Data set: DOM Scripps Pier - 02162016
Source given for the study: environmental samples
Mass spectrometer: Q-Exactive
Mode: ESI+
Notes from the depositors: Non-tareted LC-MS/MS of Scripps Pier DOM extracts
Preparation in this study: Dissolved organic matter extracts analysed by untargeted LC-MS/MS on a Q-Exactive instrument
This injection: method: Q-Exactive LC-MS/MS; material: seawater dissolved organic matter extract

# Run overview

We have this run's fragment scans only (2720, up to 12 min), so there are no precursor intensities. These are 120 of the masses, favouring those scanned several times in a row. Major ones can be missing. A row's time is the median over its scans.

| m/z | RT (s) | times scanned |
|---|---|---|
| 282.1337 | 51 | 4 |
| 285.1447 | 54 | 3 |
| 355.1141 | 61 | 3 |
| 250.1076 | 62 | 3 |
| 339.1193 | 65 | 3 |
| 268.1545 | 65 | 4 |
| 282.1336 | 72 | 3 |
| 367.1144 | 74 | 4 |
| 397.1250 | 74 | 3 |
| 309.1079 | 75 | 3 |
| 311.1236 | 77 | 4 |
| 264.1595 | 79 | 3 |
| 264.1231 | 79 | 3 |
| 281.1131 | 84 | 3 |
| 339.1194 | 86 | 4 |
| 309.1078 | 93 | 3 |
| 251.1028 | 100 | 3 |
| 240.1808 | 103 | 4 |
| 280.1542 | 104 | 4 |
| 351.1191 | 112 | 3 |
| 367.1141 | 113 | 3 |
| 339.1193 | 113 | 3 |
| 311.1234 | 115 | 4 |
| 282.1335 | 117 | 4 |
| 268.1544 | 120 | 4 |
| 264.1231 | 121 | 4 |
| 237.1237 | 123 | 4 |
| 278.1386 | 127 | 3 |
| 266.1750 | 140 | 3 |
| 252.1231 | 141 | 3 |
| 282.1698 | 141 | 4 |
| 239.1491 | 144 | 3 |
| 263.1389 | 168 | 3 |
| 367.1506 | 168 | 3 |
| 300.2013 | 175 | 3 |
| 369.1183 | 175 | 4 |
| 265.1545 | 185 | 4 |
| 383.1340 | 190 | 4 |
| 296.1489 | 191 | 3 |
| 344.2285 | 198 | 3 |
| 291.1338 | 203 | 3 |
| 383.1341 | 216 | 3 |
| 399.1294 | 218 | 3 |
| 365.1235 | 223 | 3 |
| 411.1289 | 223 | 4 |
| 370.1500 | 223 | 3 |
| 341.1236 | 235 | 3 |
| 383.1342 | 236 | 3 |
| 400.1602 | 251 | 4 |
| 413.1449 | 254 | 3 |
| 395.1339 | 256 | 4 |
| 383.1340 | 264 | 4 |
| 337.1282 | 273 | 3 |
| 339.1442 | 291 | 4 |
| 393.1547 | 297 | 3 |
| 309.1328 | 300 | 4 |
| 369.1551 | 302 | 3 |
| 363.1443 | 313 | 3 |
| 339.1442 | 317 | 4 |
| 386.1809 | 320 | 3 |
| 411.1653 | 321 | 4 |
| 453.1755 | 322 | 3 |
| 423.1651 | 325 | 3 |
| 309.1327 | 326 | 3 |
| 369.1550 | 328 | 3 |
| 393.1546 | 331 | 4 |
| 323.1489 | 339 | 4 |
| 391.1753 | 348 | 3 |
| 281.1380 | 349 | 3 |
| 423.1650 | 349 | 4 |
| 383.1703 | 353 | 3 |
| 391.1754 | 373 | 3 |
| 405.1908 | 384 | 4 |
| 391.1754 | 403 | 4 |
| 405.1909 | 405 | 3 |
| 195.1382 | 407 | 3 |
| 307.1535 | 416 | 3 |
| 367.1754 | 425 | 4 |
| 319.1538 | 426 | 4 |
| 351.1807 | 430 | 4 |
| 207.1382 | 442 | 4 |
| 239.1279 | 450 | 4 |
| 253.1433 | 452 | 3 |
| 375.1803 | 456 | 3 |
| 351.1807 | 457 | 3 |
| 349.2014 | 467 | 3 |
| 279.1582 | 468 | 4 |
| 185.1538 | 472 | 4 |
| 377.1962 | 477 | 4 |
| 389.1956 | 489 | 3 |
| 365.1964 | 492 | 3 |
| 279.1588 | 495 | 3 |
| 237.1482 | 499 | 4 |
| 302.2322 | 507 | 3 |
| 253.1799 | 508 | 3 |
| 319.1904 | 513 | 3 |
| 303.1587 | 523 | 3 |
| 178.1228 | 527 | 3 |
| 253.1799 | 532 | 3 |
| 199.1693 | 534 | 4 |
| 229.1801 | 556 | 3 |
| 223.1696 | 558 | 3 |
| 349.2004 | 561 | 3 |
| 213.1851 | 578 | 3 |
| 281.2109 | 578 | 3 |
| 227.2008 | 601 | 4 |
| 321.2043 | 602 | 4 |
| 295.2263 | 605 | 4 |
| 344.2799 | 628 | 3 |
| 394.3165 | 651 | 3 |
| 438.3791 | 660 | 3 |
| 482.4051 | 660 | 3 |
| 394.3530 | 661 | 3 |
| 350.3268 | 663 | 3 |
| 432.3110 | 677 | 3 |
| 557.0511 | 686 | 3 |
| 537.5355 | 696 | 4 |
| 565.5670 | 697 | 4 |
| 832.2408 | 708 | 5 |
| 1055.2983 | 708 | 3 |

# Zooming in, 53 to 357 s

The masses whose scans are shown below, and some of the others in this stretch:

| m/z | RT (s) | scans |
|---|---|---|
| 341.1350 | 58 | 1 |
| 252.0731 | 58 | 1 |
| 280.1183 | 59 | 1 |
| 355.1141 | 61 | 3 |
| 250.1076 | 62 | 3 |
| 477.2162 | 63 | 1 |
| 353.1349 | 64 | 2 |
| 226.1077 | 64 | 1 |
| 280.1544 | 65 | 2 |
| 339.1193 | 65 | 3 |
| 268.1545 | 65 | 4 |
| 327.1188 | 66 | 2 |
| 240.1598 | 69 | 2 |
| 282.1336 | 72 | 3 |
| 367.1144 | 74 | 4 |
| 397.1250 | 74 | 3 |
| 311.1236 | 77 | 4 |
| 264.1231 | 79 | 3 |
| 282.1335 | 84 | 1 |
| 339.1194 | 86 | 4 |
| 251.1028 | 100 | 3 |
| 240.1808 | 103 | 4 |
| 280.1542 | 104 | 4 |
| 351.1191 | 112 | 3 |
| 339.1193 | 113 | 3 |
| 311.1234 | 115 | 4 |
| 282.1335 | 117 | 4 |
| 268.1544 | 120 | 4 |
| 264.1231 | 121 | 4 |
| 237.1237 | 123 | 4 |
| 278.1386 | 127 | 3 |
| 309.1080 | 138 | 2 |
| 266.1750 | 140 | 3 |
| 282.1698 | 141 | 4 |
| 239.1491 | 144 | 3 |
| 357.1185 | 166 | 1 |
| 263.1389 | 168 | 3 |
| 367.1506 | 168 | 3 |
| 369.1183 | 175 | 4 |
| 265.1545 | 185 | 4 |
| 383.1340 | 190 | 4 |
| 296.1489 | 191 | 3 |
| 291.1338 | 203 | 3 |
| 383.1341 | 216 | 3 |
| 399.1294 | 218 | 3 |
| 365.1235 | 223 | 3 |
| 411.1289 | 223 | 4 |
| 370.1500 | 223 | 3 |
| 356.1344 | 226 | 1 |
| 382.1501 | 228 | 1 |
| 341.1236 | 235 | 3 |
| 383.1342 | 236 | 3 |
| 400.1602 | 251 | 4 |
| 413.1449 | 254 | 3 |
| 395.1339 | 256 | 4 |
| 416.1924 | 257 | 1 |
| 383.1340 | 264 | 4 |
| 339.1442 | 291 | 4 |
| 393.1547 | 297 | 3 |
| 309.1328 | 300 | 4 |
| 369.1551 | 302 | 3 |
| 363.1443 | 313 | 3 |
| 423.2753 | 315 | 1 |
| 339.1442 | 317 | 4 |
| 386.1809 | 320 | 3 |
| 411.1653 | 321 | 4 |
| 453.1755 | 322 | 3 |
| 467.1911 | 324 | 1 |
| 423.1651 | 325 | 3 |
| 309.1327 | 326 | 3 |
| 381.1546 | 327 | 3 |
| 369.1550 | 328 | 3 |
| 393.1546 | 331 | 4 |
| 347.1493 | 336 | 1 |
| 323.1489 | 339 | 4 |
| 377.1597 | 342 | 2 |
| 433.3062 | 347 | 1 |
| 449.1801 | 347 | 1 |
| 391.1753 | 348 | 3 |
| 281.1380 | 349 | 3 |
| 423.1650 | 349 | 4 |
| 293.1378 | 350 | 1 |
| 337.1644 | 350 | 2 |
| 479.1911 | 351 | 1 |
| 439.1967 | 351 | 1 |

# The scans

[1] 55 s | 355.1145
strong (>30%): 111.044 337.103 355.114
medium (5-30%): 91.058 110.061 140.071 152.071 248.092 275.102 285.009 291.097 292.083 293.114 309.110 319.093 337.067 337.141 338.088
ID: Ion C15H19N2O8+, likely [M+H]+ of C15H18N2O8; structure open. A better scan would help confirm this.
Peak assignments: m/z 110.061 C6H8NO+ | m/z 111.044 C6H7O2+ | m/z 140.071 C7H10NO2+ | m/z 152.071 C8H10NO2+ | m/z 248.092 C13H14NO4+ | m/z 275.102 C14H15N2O4+ (CH4O4 lost) | m/z 291.097 C14H15N2O5+ (CH2O2 + H2O lost) | m/z 293.114 C14H17N2O5+ (CH2O3 lost) | m/z 319.093 C15H15N2O6+ (2 H2O lost) | m/z 337.103 C15H17N2O7+ (H2O lost) | m/z 338.088 C15H16NO8+ (NH3 lost) | m/z 355.114 precursor

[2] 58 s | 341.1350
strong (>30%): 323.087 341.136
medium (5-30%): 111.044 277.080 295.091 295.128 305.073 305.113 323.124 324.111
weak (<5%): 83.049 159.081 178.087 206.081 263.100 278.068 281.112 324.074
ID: Composition C15H21N2O7+; not identified further.

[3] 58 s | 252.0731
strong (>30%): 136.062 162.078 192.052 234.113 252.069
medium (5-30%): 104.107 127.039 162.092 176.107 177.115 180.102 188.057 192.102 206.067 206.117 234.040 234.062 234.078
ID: Ion C9H10N5O4+, likely [M+H]+ of C9H9N5O4; structure open. Class: Carboxylic acids and derivatives. A better scan would help confirm this.
Peak assignments: m/z 127.039 C6H7O3+ | m/z 136.062 C5H6N5+ | m/z 162.078 C7H8N5+ (C2H2O4 lost) | m/z 188.057 C8H6N5O+ (CH2O2 + H2O lost) | m/z 192.052 C7H6N5O2+ (C2H4O2 lost) | m/z 234.062 C9H8N5O3+ (H2O lost)
Ranked candidates for C9H9N5O4 [M+H]+: 49% 2-(9H-purin-6-ylamino)butanedioic acid, O=C(O)CC(Nc1ncnc2[nH]cnc12)C(=O)O | 51% not listed

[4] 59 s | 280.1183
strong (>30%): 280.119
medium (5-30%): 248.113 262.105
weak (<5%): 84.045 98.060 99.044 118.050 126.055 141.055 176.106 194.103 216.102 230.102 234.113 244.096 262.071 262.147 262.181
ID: Best ion formula, uncertain: C14H18NO5+.
Peak assignments: m/z 84.045 C4H6NO+ | m/z 98.060 C5H8NO+ | m/z 99.044 C5H7O2+ | m/z 118.050 C4H8NO3+ | m/z 126.055 C6H8NO2+ | m/z 141.055 C7H9O3+ | m/z 216.102 C13H14NO2+ (CH2O2 + H2O lost) | m/z 230.102 C10H16NO5+ (C4H2 lost) | m/z 234.113 C13H16NO3+ (CH2O2 lost) | m/z 244.096 C14H14NO3+ (2 H2O lost) | m/z 280.119 precursor

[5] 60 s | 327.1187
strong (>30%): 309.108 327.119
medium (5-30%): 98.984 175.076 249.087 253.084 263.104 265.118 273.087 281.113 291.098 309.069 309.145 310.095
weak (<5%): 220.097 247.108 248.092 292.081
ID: Ion C14H19N2O7+, likely [M+H]+ of C14H18N2O7; structure open.
Peak assignments: m/z 175.076 C11H11O2+ | m/z 220.097 C12H14NO3+ | m/z 247.108 C13H15N2O3+ (CH4O4 lost) | m/z 248.092 C13H14NO4+ (CH5NO3 lost) | m/z 249.087 C12H13N2O4+ (C2H6O3 lost) | m/z 265.118 C13H17N2O4+ (CH2O3 lost) | m/z 273.087 C14H13N2O4+ (3 H2O lost) | m/z 281.113 C13H17N2O5+ (CH2O2 lost) | m/z 291.098 C14H15N2O5+ (2 H2O lost) | m/z 309.108 C14H17N2O6+ (H2O lost) | m/z 327.119 precursor
Ranked candidates: 6% NC1=C(N)C(CC(=O)O)(CC(=O)O)C(CC(=O)O)(CC(=O)O)CC1 as [M+H-H2O]+ | 4% Humilixanthin, O=C(O)C1=CC(=CC=NC(CCCO)C(=O)O)CC(C(=O)O)N1 as [M+H]+ | 90% not listed

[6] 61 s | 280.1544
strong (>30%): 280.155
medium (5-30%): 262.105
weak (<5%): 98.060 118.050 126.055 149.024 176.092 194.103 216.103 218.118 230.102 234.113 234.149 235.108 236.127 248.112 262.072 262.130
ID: Best ion formula, uncertain: C15H22NO4+. A better scan would help confirm this.
Peak assignments: m/z 98.060 C5H8NO+ | m/z 118.050 C4H8NO3+ | m/z 126.055 C6H8NO2+ | m/z 149.024 C8H5O3+ | m/z 176.092 C7H14NO4+ | m/z 216.103 C13H14NO2+ | m/z 218.118 C13H16NO2+ (C2H6O2 lost) | m/z 234.113 C13H16NO3+ (C2H6O lost) | m/z 234.149 C14H20NO2+ (CH2O2 lost) | m/z 280.155 precursor

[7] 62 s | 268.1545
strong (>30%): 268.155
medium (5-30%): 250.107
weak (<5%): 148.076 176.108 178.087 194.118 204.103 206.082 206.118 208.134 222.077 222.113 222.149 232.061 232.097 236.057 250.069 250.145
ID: Composition C14H22NO4+; not identified further.

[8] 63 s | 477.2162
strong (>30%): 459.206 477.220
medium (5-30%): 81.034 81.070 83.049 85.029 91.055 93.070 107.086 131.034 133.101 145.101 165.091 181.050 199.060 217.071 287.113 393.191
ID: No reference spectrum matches. Tentative formulas, best first: C22H39O7P2+ 0.71. Top candidate: [M+H]+ of C22H38O7P2. Under C22H39O7P2+: fragments: 459.206 C22H37O6P2+, 181.050 C9H9O4+, 165.091 C10H13O2+, 145.101 C11H13+, 133.101 C10H13+, 131.034 C5H7O4+, 107.086 C8H11+, 93.070 C7H9+, 91.055 C7H7+, 85.029 C4H5O2+, 83.049 C5H7O+, 81.070 C6H9+, 81.034 C5H5O+. Mass differences fit H2O to 459.206.

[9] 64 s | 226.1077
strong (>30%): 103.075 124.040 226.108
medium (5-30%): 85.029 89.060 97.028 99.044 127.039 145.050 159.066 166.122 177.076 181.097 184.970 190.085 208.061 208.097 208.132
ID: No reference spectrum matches. Tentative formulas, best first: C11H16NO4+ 0.88. Top candidate: [M+H]+ of C11H15NO4. Under C11H16NO4+: peaks explained: 208.097 C11H14NO3+, 159.066 C7H11O4+, 145.050 C6H9O4+, 127.039 C6H7O3+, 124.040 C6H6NO2+, 103.075 C5H11O2+, 99.044 C5H7O2+, 97.028 C5H5O2+, 89.060 C4H9O2+, 85.029 C4H5O2+. Mass differences fit H2O to 208.097.

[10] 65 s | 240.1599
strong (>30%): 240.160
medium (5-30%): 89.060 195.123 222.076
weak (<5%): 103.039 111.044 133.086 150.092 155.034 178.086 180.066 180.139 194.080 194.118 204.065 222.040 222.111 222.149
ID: Best ion formula, uncertain: C13H22NO3+. A better scan would help confirm this.

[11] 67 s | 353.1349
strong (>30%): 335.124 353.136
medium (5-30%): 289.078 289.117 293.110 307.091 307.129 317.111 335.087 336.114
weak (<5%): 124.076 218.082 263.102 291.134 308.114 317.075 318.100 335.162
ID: Best ion formula, uncertain: C16H21N2O7+.

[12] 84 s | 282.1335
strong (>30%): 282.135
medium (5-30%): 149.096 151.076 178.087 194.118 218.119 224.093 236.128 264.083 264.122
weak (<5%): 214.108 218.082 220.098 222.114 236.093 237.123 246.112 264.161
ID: Ion C14H20NO5+, likely [M+H]+ of C14H19NO5; structure open.
Peak assignments: m/z 149.096 C10H13O+ | m/z 151.076 C9H11O2+ | m/z 178.087 C10H12NO2+ | m/z 194.118 C11H16NO2+ (C3H4O3 lost) | m/z 214.108 C10H16NO4+ (C4H4O lost) | m/z 218.082 C12H12NO3+ | m/z 220.098 C12H14NO3+ (C2H6O2 lost) | m/z 236.093 C12H14NO4+ (C2H6O lost) | m/z 236.128 C13H18NO3+ (CH2O2 lost) | m/z 282.135 precursor
Ranked candidates for C14H19NO5 [M+H]+: 22% CC(=O)C=CC=C(C)C1CNC(C(=O)O)C1CC(=O)O (in silico) | 78% not listed

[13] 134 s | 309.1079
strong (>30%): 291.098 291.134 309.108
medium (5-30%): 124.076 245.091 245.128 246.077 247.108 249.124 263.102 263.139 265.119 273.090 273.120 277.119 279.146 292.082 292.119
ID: Ion C14H17N2O6+, likely [M+H]+ of C14H16N2O6; structure open.

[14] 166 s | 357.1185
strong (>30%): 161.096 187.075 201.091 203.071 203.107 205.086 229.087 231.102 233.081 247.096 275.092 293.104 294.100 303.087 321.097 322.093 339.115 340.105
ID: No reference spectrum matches. No confident formula. Mass differences fit 2 H2O to 321.097, 3 H2O to 303.087, CH2O2 + H2O to 293.104.

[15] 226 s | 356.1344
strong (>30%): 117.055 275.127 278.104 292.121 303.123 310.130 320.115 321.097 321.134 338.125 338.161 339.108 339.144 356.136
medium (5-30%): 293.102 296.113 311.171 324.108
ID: Composition C16H22NO8+; not identified further.

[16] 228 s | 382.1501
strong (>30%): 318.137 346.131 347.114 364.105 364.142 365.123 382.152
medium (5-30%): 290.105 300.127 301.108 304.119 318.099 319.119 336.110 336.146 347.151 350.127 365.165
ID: Best ion formula, uncertain: C18H24NO8+. This ion alone may not settle the call.

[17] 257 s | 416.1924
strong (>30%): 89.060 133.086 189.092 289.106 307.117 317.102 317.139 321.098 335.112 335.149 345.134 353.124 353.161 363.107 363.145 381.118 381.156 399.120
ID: Ion C19H30NO9+, likely [M+NH4]+ of C19H26O9; structure open.
Peak assignments: m/z 89.060 C4H9O2+ | m/z 133.086 C6H13O3+ | m/z 189.092 C12H13O2+ | m/z 289.106 C16H17O5+ | m/z 307.117 C16H19O6+ | m/z 317.102 C17H17O6+ | m/z 317.139 C18H21O5+ | m/z 321.098 C16H17O7+ | m/z 335.112 C17H19O7+ | m/z 335.149 C18H23O6+ | m/z 345.134 C19H21O6+ | m/z 353.124 C17H21O8+ | m/z 353.161 C18H25O7+ (CH5NO2 lost) | m/z 363.145 C19H23O7+ (2 H2O + NH3 lost) | m/z 381.156 C19H25O8+ (H2O + NH3 lost)

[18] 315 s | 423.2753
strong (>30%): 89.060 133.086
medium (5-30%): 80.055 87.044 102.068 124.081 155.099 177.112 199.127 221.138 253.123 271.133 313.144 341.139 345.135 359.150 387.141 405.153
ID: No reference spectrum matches. Tentative formulas, best first: C24H39O6+ 0.09. Fragments with one fitting formula: 133.086 C6H13O3+, 89.060 C4H9O2+, 87.044 C4H7O2+.

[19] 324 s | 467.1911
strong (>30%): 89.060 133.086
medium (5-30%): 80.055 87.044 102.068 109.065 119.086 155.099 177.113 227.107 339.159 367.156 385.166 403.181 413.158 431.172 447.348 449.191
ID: Best ion formula, uncertain: C23H31O10+.
Peak assignments: m/z 87.044 C4H7O2+ | m/z 89.060 C4H9O2+ | m/z 109.065 C7H9O+ | m/z 119.086 C9H11+ | m/z 133.086 C6H13O3+ | m/z 177.113 C8H17O4+ | m/z 227.107 C15H15O2+ | m/z 339.159 C21H23O4+ | m/z 367.156 C22H23O5+ | m/z 385.166 C22H25O6+ | m/z 413.158 C23H25O7+ (3 H2O lost) | m/z 431.172 C23H27O8+ (2 H2O lost)

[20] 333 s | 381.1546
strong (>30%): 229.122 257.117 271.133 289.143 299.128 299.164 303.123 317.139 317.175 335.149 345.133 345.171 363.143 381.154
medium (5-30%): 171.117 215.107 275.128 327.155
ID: Composition C19H25O8+; not identified further.
Peak assignments: m/z 171.117 C13H15+ | m/z 215.107 C14H15O2+ | m/z 229.122 C15H17O2+ | m/z 257.117 C16H17O3+ | m/z 271.133 C17H19O3+ | m/z 275.128 C16H19O4+ | m/z 289.143 C17H21O4+ (C2H4O4 lost) | m/z 299.128 C18H19O4+ | m/z 303.123 C17H19O5+ (C2H6O3 lost) | m/z 317.139 C18H21O5+ (CH2O2 + H2O lost) | m/z 335.149 C18H23O6+ (CH2O2 lost) | m/z 345.133 C19H21O6+ (2 H2O lost) | m/z 363.143 C19H23O7+ (H2O lost) | m/z 381.154 precursor

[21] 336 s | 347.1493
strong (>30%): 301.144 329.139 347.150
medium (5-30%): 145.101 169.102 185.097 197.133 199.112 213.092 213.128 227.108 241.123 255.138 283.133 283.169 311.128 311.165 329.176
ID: Composition C19H23O6+; not identified further.
Peak assignments: m/z 145.101 C11H13+ | m/z 169.102 C13H13+ | m/z 185.097 C13H13O+ | m/z 197.133 C15H17+ | m/z 199.112 C14H15O+ | m/z 213.092 C14H13O2+ | m/z 213.128 C15H17O+ | m/z 227.108 C15H15O2+ | m/z 241.123 C16H17O2+ | m/z 255.138 C17H19O2+ (C2H4O4 lost) | m/z 283.133 C18H19O3+ (CH2O2 + H2O lost) | m/z 301.144 C18H21O4+ (CH2O2 lost) | m/z 311.128 C19H19O4+ (2 H2O lost) | m/z 329.139 C19H21O5+ (H2O lost) | m/z 347.150 precursor

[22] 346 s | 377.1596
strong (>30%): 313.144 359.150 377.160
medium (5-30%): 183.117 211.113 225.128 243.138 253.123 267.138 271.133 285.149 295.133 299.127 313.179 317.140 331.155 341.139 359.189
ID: Composition C20H25O7+; not identified further.
Peak assignments: m/z 183.117 C14H15+ | m/z 211.113 C15H15O+ | m/z 225.128 C16H17O+ | m/z 243.138 C16H19O2+ | m/z 253.123 C17H17O2+ | m/z 267.138 C18H19O2+ | m/z 271.133 C17H19O3+ | m/z 285.149 C18H21O3+ (C2H4O4 lost) | m/z 295.133 C19H19O3+ | m/z 299.127 C18H19O4+ (C2H6O3 lost) | m/z 313.144 C19H21O4+ (CH2O2 + H2O lost) | m/z 331.155 C19H23O5+ (CH2O2 lost) | m/z 341.139 C20H21O5+ (2 H2O lost) | m/z 359.150 C20H23O6+ (H2O lost) | m/z 377.160 precursor

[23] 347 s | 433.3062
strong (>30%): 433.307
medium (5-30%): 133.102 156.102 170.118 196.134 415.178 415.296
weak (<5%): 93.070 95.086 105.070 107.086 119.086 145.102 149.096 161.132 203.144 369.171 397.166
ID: Composition C25H41N2O4+; not identified further.
Peak assignments: m/z 93.070 C7H9+ | m/z 95.086 C7H11+ | m/z 105.070 C8H9+ | m/z 107.086 C8H11+ | m/z 119.086 C9H11+ | m/z 133.102 C10H13+ | m/z 145.102 C11H13+ | m/z 149.096 C10H13O+ | m/z 156.102 C8H14NO2+ | m/z 161.132 C12H17+ | m/z 170.118 C9H16NO2+ | m/z 196.134 C11H18NO2+ | m/z 203.144 C14H19O+ | m/z 415.296 C25H39N2O3+ (H2O lost) | m/z 433.307 precursor

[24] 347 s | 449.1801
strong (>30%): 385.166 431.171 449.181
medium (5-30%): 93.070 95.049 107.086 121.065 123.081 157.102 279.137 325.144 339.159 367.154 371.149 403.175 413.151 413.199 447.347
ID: Best ion formula, uncertain: C23H29O9+.
Peak assignments: m/z 93.070 C7H9+ | m/z 95.049 C6H7O+ | m/z 107.086 C8H11+ | m/z 121.065 C8H9O+ | m/z 123.081 C8H11O+ | m/z 157.102 C12H13+ | m/z 325.144 C20H21O4+ | m/z 339.159 C21H23O4+ | m/z 367.154 C22H23O5+ | m/z 371.149 C21H23O6+ (C2H6O3 lost) | m/z 385.166 C22H25O6+ (CH2O2 + H2O lost) | m/z 403.175 C22H27O7+ (CH2O2 lost) | m/z 431.171 C23H27O8+ (H2O lost) | m/z 449.181 precursor

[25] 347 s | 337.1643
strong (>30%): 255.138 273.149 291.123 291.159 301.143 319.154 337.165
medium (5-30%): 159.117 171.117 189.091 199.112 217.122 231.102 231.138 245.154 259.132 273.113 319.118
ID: Composition C18H25O6+; not identified further.
Peak assignments: m/z 159.117 C12H15+ | m/z 171.117 C13H15+ | m/z 189.091 C12H13O2+ | m/z 199.112 C14H15O+ | m/z 217.122 C14H17O2+ | m/z 231.102 C14H15O3+ | m/z 231.138 C15H19O2+ | m/z 245.154 C16H21O2+ (C2H4O4 lost) | m/z 255.138 C17H19O2+ | m/z 273.113 C16H17O4+ | m/z 273.149 C17H21O3+ (CH2O2 + H2O lost) | m/z 291.123 C16H19O5+ (C2H6O lost) | m/z 291.159 C17H23O4+ (CH2O2 lost) | m/z 301.143 C18H21O4+ (2 H2O lost) | m/z 319.154 C18H23O5+ (H2O lost) | m/z 337.165 precursor

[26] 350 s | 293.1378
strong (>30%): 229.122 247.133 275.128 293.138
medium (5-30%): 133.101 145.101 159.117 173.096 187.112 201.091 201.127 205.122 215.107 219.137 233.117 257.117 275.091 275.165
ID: Composition C16H21O5+; not identified further.
Peak assignments: m/z 133.101 C10H13+ | m/z 145.101 C11H13+ | m/z 159.117 C12H15+ | m/z 173.096 C12H13O+ | m/z 187.112 C13H15O+ | m/z 201.091 C13H13O2+ (C3H8O3 lost) | m/z 201.127 C14H17O+ (C2H4O4 lost) | m/z 205.122 C13H17O2+ (C3H4O3 lost) | m/z 215.107 C14H15O2+ (C2H6O3 lost) | m/z 219.137 C14H19O2+ (C2H2O3 lost) | m/z 229.122 C15H17O2+ (CH2O2 + H2O lost) | m/z 233.117 C14H17O3+ (C2H4O2 lost) | m/z 247.133 C15H19O3+ (CH2O2 lost) | m/z 257.117 C16H17O3+ (2 H2O lost) | m/z 275.128 C16H19O4+ (H2O lost) | m/z 293.138 precursor

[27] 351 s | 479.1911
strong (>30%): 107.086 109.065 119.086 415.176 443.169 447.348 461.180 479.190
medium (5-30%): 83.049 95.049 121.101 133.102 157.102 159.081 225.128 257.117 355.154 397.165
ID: Ion C24H31O10+, likely [M+H]+ of C24H30O10; structure open.
Peak assignments: m/z 83.049 C5H7O+ | m/z 95.049 C6H7O+ | m/z 107.086 C8H11+ | m/z 109.065 C7H9O+ | m/z 119.086 C9H11+ | m/z 121.101 C9H13+ | m/z 133.102 C10H13+ | m/z 157.102 C12H13+ | m/z 159.081 C11H11O+ | m/z 225.128 C16H17O+ | m/z 257.117 C16H17O3+ | m/z 355.154 C21H23O5+ | m/z 397.165 C23H25O6+ | m/z 415.176 C23H27O7+ (CH2O2 + H2O lost) | m/z 443.169 C24H27O8+ (2 H2O lost) | m/z 461.180 C24H29O9+ (H2O lost) | m/z 479.190 precursor

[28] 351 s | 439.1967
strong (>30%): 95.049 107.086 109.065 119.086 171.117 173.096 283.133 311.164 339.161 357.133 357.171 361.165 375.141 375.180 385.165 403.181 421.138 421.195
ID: Best ion formula, uncertain: C22H31O9+. Class: Prenol lipids.
Peak assignments: m/z 95.049 C6H7O+ | m/z 107.086 C8H11+ | m/z 109.065 C7H9O+ | m/z 119.086 C9H11+ | m/z 171.117 C13H15+ | m/z 173.096 C12H13O+ | m/z 311.164 C20H23O3+ | m/z 357.133 C20H21O6+ | m/z 357.171 C21H25O5+ | m/z 361.165 C20H25O6+ (C2H6O3 lost) | m/z 375.180 C21H27O6+ (CH2O2 + H2O lost) | m/z 385.165 C22H25O6+ (3 H2O lost)

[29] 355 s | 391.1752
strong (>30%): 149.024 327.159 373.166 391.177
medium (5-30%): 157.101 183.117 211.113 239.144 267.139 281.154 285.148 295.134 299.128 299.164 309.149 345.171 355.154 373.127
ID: Composition C21H27O7+; not identified further.
Peak assignments: m/z 149.024 C8H5O3+ | m/z 157.101 C12H13+ | m/z 183.117 C14H15+ | m/z 211.113 C15H15O+ | m/z 239.144 C17H19O+ | m/z 267.139 C18H19O2+ | m/z 281.154 C19H21O2+ | m/z 285.148 C18H21O3+ | m/z 295.134 C19H19O3+ | m/z 299.128 C18H19O4+ (C3H8O3 lost) | m/z 299.164 C19H23O3+ (C2H4O4 lost) | m/z 309.149 C20H21O3+ | m/z 327.159 C20H23O4+ (CH2O2 + H2O lost) | m/z 345.171 C20H25O5+ (CH2O2 lost) | m/z 355.154 C21H23O5+ (2 H2O lost) | m/z 373.166 C21H25O6+ (H2O lost) | m/z 391.177 precursor

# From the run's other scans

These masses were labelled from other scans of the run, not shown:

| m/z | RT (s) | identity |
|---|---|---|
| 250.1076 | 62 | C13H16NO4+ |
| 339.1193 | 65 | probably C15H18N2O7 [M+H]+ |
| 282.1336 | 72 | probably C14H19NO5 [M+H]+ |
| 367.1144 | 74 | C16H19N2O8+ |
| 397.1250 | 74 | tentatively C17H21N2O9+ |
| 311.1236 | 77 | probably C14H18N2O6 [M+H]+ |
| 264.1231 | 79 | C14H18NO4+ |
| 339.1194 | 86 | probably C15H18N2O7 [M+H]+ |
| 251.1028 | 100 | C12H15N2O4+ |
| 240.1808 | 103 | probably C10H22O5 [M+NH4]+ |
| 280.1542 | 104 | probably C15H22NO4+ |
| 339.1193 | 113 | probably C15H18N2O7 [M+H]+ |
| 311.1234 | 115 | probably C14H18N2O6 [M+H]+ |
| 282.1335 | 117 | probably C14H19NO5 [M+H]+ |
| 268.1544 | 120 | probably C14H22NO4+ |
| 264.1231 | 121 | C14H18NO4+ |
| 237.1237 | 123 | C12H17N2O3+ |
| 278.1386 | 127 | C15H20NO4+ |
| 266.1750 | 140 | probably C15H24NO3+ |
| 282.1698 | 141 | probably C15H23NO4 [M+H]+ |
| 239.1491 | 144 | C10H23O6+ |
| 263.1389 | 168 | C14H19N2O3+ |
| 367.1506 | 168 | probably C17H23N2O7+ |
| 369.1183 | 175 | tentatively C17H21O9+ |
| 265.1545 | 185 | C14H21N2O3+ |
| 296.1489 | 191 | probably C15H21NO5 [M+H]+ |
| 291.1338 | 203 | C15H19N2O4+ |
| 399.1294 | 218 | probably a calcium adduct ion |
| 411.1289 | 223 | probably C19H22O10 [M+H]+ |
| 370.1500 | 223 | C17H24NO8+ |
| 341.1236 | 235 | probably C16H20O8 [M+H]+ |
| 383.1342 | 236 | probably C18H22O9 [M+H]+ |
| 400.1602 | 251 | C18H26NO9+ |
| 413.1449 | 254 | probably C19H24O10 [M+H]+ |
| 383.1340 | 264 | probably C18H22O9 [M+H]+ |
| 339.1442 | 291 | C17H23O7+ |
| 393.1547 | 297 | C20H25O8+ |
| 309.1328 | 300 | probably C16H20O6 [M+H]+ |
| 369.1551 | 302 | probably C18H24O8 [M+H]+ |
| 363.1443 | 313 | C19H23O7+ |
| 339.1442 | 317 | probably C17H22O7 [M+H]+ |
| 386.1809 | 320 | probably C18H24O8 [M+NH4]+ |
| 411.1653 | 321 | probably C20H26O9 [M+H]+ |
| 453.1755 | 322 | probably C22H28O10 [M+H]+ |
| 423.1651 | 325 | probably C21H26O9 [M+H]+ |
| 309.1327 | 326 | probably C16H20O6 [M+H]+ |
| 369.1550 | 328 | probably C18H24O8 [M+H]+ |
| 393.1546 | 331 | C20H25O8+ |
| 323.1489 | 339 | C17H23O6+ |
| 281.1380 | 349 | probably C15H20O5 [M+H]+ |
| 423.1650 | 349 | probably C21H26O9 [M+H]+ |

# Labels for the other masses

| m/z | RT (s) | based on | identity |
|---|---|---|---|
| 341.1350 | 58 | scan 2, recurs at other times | probably C15H21N2O7+ (perhaps background, or a peak's tail) |
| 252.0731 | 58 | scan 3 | probably C9H9N5O4 [M+H]+ |
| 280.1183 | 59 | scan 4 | tentatively C14H18NO5+ |
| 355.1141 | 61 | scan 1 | probably C15H18N2O8 [M+H]+ |
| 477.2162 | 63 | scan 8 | unassigned |
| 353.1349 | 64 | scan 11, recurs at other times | tentatively C16H21N2O7+ (perhaps background, or a peak's tail) |
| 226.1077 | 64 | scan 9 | unassigned |
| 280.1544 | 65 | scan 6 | tentatively C15H22NO4+ |
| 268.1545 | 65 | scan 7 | probably C14H22NO4+ |
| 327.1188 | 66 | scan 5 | probably C14H18N2O7 [M+H]+ |
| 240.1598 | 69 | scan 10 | tentatively C13H22NO3+ |
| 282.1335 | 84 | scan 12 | probably C14H19NO5 [M+H]+ |
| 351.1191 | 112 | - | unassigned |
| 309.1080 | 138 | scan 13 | probably C14H16N2O6 [M+H]+ |
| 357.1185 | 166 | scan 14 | unassigned |
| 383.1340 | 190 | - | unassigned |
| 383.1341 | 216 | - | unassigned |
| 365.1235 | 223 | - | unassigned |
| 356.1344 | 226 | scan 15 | probably C16H22NO8+ |
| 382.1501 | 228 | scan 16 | tentatively C18H24NO8+ |
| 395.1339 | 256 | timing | probably [M+H-H2O]+ of the molecule that gives 413.1449 (C19H24O10) |
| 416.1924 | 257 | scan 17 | probably C19H26O9 [M+NH4]+ |
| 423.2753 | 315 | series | probably a PEG-type polymer or detergent, one of a series 44.026 Da apart in neutral mass |
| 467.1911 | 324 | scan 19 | tentatively C23H31O10+ |
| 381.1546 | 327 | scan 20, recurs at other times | C19H25O8+ (perhaps background, or a peak's tail) |
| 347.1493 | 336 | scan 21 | C19H23O6+ |
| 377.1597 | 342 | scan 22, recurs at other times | C20H25O7+ (perhaps background, or a peak's tail) |
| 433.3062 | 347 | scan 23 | C25H41N2O4+ |
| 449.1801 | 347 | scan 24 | tentatively C23H29O9+ |
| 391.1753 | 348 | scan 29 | C21H27O7+ |
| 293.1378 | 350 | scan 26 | C16H21O5+ |
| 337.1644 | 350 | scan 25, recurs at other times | C18H25O6+ (perhaps background, or a peak's tail) |
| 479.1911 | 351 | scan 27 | probably C24H30O10 [M+H]+ |
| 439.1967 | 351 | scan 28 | tentatively C22H31O9+ |

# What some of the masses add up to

- At 254 s, 2 masses probably come from one molecule, C19H24O10: 413.1449 [M+H]+ and 395.1339 [M+H-H2O]+.